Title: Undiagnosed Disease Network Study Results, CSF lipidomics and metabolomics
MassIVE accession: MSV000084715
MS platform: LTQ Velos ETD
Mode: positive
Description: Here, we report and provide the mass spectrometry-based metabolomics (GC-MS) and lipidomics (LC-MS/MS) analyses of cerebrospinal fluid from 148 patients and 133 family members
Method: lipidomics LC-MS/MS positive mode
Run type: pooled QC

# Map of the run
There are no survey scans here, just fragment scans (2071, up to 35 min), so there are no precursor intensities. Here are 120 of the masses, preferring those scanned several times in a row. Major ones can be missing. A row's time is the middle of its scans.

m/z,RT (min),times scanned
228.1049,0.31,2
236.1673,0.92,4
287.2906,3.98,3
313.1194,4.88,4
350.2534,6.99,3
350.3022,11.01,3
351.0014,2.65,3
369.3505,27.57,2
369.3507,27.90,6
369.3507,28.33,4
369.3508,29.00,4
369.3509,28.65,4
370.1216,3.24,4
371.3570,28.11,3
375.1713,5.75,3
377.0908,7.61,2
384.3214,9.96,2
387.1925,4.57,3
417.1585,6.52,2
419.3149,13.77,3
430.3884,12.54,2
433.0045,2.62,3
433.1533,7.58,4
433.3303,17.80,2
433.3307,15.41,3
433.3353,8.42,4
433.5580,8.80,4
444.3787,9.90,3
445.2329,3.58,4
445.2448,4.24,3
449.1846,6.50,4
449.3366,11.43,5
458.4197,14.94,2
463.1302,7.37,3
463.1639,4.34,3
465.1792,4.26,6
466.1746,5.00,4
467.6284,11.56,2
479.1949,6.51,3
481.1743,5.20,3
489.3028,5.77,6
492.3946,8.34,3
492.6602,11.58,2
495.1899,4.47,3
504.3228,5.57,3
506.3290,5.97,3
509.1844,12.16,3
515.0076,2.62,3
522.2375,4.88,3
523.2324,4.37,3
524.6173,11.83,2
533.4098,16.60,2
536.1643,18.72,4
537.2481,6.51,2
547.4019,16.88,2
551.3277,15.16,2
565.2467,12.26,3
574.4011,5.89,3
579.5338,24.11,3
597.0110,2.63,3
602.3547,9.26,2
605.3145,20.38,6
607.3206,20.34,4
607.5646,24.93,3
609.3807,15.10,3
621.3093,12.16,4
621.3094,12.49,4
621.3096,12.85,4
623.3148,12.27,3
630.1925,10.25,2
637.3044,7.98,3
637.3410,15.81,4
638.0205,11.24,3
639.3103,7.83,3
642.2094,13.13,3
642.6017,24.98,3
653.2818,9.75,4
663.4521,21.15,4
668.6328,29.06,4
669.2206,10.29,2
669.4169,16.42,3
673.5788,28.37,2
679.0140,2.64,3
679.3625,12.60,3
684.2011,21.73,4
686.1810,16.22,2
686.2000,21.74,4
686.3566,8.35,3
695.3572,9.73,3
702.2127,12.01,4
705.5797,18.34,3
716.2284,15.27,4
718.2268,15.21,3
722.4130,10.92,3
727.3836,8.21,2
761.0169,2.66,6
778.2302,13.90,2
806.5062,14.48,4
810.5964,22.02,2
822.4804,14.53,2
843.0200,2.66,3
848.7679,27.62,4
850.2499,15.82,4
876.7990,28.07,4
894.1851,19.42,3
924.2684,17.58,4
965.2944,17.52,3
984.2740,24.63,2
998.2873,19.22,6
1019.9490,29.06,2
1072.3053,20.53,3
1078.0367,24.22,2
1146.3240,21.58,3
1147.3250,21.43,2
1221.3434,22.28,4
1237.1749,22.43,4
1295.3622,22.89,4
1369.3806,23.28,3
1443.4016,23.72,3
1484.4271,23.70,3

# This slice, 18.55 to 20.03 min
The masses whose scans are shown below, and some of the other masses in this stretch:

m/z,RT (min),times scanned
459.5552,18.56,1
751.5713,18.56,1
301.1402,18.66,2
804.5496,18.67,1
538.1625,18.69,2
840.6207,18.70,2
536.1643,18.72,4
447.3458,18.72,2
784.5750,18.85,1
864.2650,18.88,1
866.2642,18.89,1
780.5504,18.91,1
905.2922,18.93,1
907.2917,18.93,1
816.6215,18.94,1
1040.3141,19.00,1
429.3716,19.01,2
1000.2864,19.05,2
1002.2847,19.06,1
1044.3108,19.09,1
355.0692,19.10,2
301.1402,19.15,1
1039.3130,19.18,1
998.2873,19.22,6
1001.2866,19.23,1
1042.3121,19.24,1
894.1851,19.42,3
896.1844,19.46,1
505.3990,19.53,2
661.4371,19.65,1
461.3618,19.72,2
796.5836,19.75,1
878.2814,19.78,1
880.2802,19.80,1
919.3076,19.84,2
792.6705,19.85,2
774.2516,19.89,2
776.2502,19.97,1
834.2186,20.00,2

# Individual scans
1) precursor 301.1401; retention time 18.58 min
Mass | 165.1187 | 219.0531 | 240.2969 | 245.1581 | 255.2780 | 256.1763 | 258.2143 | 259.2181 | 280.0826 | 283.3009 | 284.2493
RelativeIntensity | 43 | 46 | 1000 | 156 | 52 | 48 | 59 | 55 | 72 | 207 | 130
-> The ion is C16H22NaO4+. Another ion of the same compound would help confirm this.

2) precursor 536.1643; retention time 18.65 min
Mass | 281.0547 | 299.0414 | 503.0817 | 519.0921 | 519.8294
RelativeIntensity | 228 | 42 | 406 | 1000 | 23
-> Reads as siloxane background ion. A better scan would help confirm this. (p = 0.93)

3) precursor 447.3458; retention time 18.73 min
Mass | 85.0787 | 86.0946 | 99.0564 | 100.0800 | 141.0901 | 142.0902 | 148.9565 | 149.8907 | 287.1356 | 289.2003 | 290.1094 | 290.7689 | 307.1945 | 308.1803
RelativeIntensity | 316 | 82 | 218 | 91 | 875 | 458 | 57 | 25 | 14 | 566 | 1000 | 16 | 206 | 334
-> Ion formula probably C28H47O4+. Some main peaks are unassigned, so the spectrum may be mixed.

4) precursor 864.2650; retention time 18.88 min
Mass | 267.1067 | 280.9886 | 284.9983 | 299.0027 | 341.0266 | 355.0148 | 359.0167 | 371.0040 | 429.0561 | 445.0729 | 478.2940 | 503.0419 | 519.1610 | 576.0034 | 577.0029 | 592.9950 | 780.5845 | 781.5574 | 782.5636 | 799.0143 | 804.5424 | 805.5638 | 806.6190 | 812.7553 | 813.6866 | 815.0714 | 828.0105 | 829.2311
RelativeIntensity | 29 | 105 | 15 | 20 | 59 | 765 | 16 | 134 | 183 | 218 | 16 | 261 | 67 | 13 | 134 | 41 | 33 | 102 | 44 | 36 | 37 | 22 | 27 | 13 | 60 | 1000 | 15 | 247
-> Reads as siloxane background ion. A better scan would help confirm this. (p = 0.93)

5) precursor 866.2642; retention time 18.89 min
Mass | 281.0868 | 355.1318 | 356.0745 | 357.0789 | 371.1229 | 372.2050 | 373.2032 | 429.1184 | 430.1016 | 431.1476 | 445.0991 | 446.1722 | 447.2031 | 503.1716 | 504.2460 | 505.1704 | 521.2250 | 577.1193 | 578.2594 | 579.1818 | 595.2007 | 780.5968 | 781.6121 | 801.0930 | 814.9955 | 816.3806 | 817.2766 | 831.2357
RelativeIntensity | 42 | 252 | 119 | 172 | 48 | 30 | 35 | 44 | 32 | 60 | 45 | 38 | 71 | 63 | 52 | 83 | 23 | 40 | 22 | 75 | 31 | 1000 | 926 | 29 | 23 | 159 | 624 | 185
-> Reads as siloxane background ion. A better scan would help confirm this. (p = 0.93)

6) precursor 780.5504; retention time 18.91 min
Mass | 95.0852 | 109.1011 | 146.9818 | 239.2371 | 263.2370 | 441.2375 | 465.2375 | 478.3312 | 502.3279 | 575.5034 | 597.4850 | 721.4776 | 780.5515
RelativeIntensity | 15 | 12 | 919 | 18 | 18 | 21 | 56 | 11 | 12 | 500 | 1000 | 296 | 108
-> Likely formula C42H80NO8P ([M+Na]+, ion C42H80NNaO8P+). (p = 0.83). Likely class: Glycerophospholipids.
Peaks:
  146.9818 = C2H5NaO4P+
  465.2375 = C23H39NaO6P+
  575.5034 = C37H67O4+
  721.4776 = C39H71NaO8P+ loss of C3H9N
  780.5515 = C42H80NNaO8P+ (precursor)

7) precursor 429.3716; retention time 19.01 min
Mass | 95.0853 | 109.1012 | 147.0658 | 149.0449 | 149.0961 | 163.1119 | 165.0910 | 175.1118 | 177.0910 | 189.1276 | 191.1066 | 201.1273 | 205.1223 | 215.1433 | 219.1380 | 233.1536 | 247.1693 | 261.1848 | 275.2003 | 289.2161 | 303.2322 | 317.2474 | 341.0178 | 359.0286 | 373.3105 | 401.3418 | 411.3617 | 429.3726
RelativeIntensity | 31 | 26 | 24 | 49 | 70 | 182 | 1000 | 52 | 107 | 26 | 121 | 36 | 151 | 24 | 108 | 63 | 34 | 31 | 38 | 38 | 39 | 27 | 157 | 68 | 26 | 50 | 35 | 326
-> The ion is C29H49O2+. (p = 0.99). Likely class: Prenol lipids.
Peaks:
  149.0961 = C10H13O+
  163.1119 = C11H15O+
  165.0910 = C10H13O2+
  175.1118 = C12H15O+
  177.0910 = C11H13O2+
  191.1066 = C12H15O2+
  205.1223 = C13H17O2+
  219.1380 = C14H19O2+
  233.1536 = C15H21O2+
  401.3418 = C27H45O2+ loss of C2H4
  429.3726 = C29H49O2+ (precursor)

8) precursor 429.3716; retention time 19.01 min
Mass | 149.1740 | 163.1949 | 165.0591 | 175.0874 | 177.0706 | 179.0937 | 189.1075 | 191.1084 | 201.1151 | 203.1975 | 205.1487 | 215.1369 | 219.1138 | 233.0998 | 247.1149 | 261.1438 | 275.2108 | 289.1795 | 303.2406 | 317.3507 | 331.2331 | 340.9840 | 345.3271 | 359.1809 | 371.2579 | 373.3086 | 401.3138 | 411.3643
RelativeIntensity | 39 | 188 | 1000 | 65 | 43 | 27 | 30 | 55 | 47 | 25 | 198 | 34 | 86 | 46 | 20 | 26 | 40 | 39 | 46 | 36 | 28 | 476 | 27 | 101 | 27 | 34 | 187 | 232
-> The ion is C29H49O2+. A better scan would help confirm this. Some main peaks are unassigned, so the spectrum may be mixed.

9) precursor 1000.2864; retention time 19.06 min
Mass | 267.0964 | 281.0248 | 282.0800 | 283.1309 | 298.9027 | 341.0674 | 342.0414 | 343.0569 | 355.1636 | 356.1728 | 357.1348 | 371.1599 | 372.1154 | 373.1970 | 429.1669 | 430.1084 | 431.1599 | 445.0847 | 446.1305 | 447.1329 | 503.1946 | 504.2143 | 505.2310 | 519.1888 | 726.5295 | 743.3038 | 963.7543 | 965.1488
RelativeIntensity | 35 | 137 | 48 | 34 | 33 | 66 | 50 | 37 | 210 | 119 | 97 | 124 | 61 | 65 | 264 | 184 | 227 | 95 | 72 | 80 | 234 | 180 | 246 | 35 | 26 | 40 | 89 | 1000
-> Reads as siloxane background ion. A better scan would help confirm this. (p = 0.93)

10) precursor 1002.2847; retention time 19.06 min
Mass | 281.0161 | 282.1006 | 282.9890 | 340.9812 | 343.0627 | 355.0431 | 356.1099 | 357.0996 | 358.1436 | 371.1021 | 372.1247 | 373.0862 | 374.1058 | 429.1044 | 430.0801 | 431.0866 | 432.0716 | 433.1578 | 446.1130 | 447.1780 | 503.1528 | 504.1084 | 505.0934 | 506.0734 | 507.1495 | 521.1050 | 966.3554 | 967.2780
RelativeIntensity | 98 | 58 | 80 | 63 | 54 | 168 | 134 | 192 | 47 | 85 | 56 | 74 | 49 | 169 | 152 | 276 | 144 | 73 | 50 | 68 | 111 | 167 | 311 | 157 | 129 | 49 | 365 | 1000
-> Reads as siloxane background ion. A better scan would help confirm this. (p = 0.93)

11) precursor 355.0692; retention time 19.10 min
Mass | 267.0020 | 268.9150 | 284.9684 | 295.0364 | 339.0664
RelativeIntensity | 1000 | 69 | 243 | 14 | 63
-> Reads as siloxane background ion. A better scan would help confirm this. (p = 0.93)

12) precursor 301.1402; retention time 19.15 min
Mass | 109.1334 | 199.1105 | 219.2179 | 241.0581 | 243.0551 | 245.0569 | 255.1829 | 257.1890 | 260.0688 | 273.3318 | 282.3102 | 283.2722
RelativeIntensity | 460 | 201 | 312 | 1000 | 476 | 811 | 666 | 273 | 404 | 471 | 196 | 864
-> The ion is C16H22NaO4+. Another ion of the same compound would help confirm this.

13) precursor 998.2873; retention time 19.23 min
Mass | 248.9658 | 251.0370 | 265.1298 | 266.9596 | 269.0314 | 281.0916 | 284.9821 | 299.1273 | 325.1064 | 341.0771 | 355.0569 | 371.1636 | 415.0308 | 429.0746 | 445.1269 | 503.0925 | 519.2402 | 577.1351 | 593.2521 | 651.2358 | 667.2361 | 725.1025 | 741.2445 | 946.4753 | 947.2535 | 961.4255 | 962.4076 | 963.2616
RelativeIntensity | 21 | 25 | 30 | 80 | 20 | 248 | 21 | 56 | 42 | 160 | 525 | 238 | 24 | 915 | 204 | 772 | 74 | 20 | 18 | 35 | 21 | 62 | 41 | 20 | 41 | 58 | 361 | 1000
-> Reads as siloxane background ion. A better scan would help confirm this. (p = 0.93)

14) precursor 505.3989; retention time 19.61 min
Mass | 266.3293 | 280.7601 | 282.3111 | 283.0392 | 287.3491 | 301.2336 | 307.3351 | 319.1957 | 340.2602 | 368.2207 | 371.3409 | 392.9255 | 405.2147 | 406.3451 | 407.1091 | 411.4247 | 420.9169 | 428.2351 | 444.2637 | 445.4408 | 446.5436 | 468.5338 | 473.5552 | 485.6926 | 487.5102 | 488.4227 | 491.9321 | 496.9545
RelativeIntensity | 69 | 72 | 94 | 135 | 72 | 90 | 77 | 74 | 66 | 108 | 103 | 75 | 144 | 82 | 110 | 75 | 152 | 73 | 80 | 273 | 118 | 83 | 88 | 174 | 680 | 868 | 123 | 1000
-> Ion formula probably C30H53N2O4+. A better scan would help confirm this.

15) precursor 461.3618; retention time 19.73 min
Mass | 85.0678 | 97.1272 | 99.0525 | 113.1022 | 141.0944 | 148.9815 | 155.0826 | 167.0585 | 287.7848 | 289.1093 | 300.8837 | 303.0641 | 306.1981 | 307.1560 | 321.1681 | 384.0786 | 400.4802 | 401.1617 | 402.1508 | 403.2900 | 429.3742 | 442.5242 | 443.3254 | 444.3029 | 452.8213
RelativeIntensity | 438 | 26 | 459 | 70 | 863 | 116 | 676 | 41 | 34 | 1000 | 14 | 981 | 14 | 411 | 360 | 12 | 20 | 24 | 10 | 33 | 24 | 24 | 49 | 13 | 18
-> Ion formula probably C29H49O4+. A better scan would help confirm this. Some main peaks are unassigned, so the spectrum may be mixed.

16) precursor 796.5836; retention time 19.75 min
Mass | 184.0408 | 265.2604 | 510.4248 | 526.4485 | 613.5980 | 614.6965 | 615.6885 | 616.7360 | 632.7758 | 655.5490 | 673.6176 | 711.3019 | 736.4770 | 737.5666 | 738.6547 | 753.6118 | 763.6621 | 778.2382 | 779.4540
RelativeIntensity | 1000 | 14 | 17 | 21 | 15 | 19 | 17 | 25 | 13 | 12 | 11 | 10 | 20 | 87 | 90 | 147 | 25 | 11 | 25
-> The ion is C45H83NO8P+. A better scan would help confirm this.

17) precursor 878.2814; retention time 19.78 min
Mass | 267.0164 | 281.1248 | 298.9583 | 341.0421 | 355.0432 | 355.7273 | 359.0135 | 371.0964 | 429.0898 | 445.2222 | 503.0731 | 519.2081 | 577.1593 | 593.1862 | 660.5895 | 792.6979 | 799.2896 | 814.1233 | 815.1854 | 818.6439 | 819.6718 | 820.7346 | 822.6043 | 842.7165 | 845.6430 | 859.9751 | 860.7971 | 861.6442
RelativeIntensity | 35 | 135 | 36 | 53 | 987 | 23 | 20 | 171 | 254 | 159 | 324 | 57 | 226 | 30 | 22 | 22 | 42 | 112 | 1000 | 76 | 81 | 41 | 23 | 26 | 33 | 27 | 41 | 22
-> Reads as siloxane background ion. A better scan would help confirm this. (p = 0.93)

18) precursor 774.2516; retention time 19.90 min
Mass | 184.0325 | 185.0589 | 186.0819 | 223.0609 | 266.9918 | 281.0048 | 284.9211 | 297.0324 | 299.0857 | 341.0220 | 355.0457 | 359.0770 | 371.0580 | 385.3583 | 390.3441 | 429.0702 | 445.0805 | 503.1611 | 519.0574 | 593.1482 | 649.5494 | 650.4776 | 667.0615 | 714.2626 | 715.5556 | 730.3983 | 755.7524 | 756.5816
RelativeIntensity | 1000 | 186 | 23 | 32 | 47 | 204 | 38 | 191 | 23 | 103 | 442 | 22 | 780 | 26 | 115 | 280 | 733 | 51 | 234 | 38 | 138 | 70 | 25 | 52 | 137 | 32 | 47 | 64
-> Reads as siloxane background ion. A better scan would help confirm this. (p = 0.93)

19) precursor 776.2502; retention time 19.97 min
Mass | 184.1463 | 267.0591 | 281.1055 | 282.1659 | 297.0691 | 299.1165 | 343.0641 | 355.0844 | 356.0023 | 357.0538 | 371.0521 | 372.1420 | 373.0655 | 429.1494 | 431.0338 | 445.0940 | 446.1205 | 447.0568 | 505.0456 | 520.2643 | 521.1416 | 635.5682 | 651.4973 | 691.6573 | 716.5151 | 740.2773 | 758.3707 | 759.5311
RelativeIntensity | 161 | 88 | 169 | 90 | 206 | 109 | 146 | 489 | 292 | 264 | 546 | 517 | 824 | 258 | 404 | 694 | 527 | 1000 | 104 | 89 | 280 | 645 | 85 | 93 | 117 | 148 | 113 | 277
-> Reads as siloxane background ion. A better scan would help confirm this. (p = 0.93)

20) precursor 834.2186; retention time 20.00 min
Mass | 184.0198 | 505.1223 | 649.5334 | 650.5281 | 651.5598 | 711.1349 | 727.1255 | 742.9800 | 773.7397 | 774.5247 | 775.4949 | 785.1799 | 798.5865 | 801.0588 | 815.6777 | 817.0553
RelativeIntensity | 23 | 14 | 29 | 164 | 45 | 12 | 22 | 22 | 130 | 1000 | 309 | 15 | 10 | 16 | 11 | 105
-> Reads as siloxane background ion. A better scan would help confirm this. (p = 0.93)

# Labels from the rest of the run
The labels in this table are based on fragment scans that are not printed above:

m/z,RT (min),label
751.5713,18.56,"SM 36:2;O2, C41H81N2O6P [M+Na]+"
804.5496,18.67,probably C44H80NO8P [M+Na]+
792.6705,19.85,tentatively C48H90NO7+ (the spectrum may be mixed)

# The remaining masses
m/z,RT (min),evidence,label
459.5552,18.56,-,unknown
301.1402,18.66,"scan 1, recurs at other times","probably C16H22NaO4+ (perhaps background, or a peak's tail)"
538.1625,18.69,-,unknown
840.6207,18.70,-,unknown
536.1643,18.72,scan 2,probably a siloxane background ion
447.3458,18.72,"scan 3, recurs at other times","tentatively C28H47O4+ (the spectrum may be mixed) (perhaps background, or a peak's tail)"
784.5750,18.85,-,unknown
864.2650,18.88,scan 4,probably a siloxane background ion
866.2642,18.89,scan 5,probably a siloxane background ion
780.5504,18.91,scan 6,probably C42H80NO8P [M+Na]+
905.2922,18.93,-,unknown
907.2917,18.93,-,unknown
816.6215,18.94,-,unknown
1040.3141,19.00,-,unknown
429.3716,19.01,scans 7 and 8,C29H49O2+
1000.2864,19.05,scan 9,probably a siloxane background ion
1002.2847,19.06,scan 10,probably a siloxane background ion
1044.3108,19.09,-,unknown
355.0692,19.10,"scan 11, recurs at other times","probably a siloxane background ion (perhaps background, or a peak's tail)"
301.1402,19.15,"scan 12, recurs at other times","probably C16H22NaO4+ (perhaps background, or a peak's tail)"
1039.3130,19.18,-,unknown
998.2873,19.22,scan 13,probably a siloxane background ion
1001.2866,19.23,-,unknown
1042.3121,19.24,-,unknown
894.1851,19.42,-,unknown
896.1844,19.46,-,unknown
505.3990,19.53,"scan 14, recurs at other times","tentatively C30H53N2O4+ (perhaps background, or a peak's tail)"
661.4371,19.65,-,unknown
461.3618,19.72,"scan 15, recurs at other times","tentatively C29H49O4+ (the spectrum may be mixed) (perhaps background, or a peak's tail)"
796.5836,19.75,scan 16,probably C45H83NO8P+
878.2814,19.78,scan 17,probably a siloxane background ion
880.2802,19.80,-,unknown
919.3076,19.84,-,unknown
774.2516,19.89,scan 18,probably a siloxane background ion
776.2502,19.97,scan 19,probably a siloxane background ion
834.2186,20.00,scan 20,probably a siloxane background ion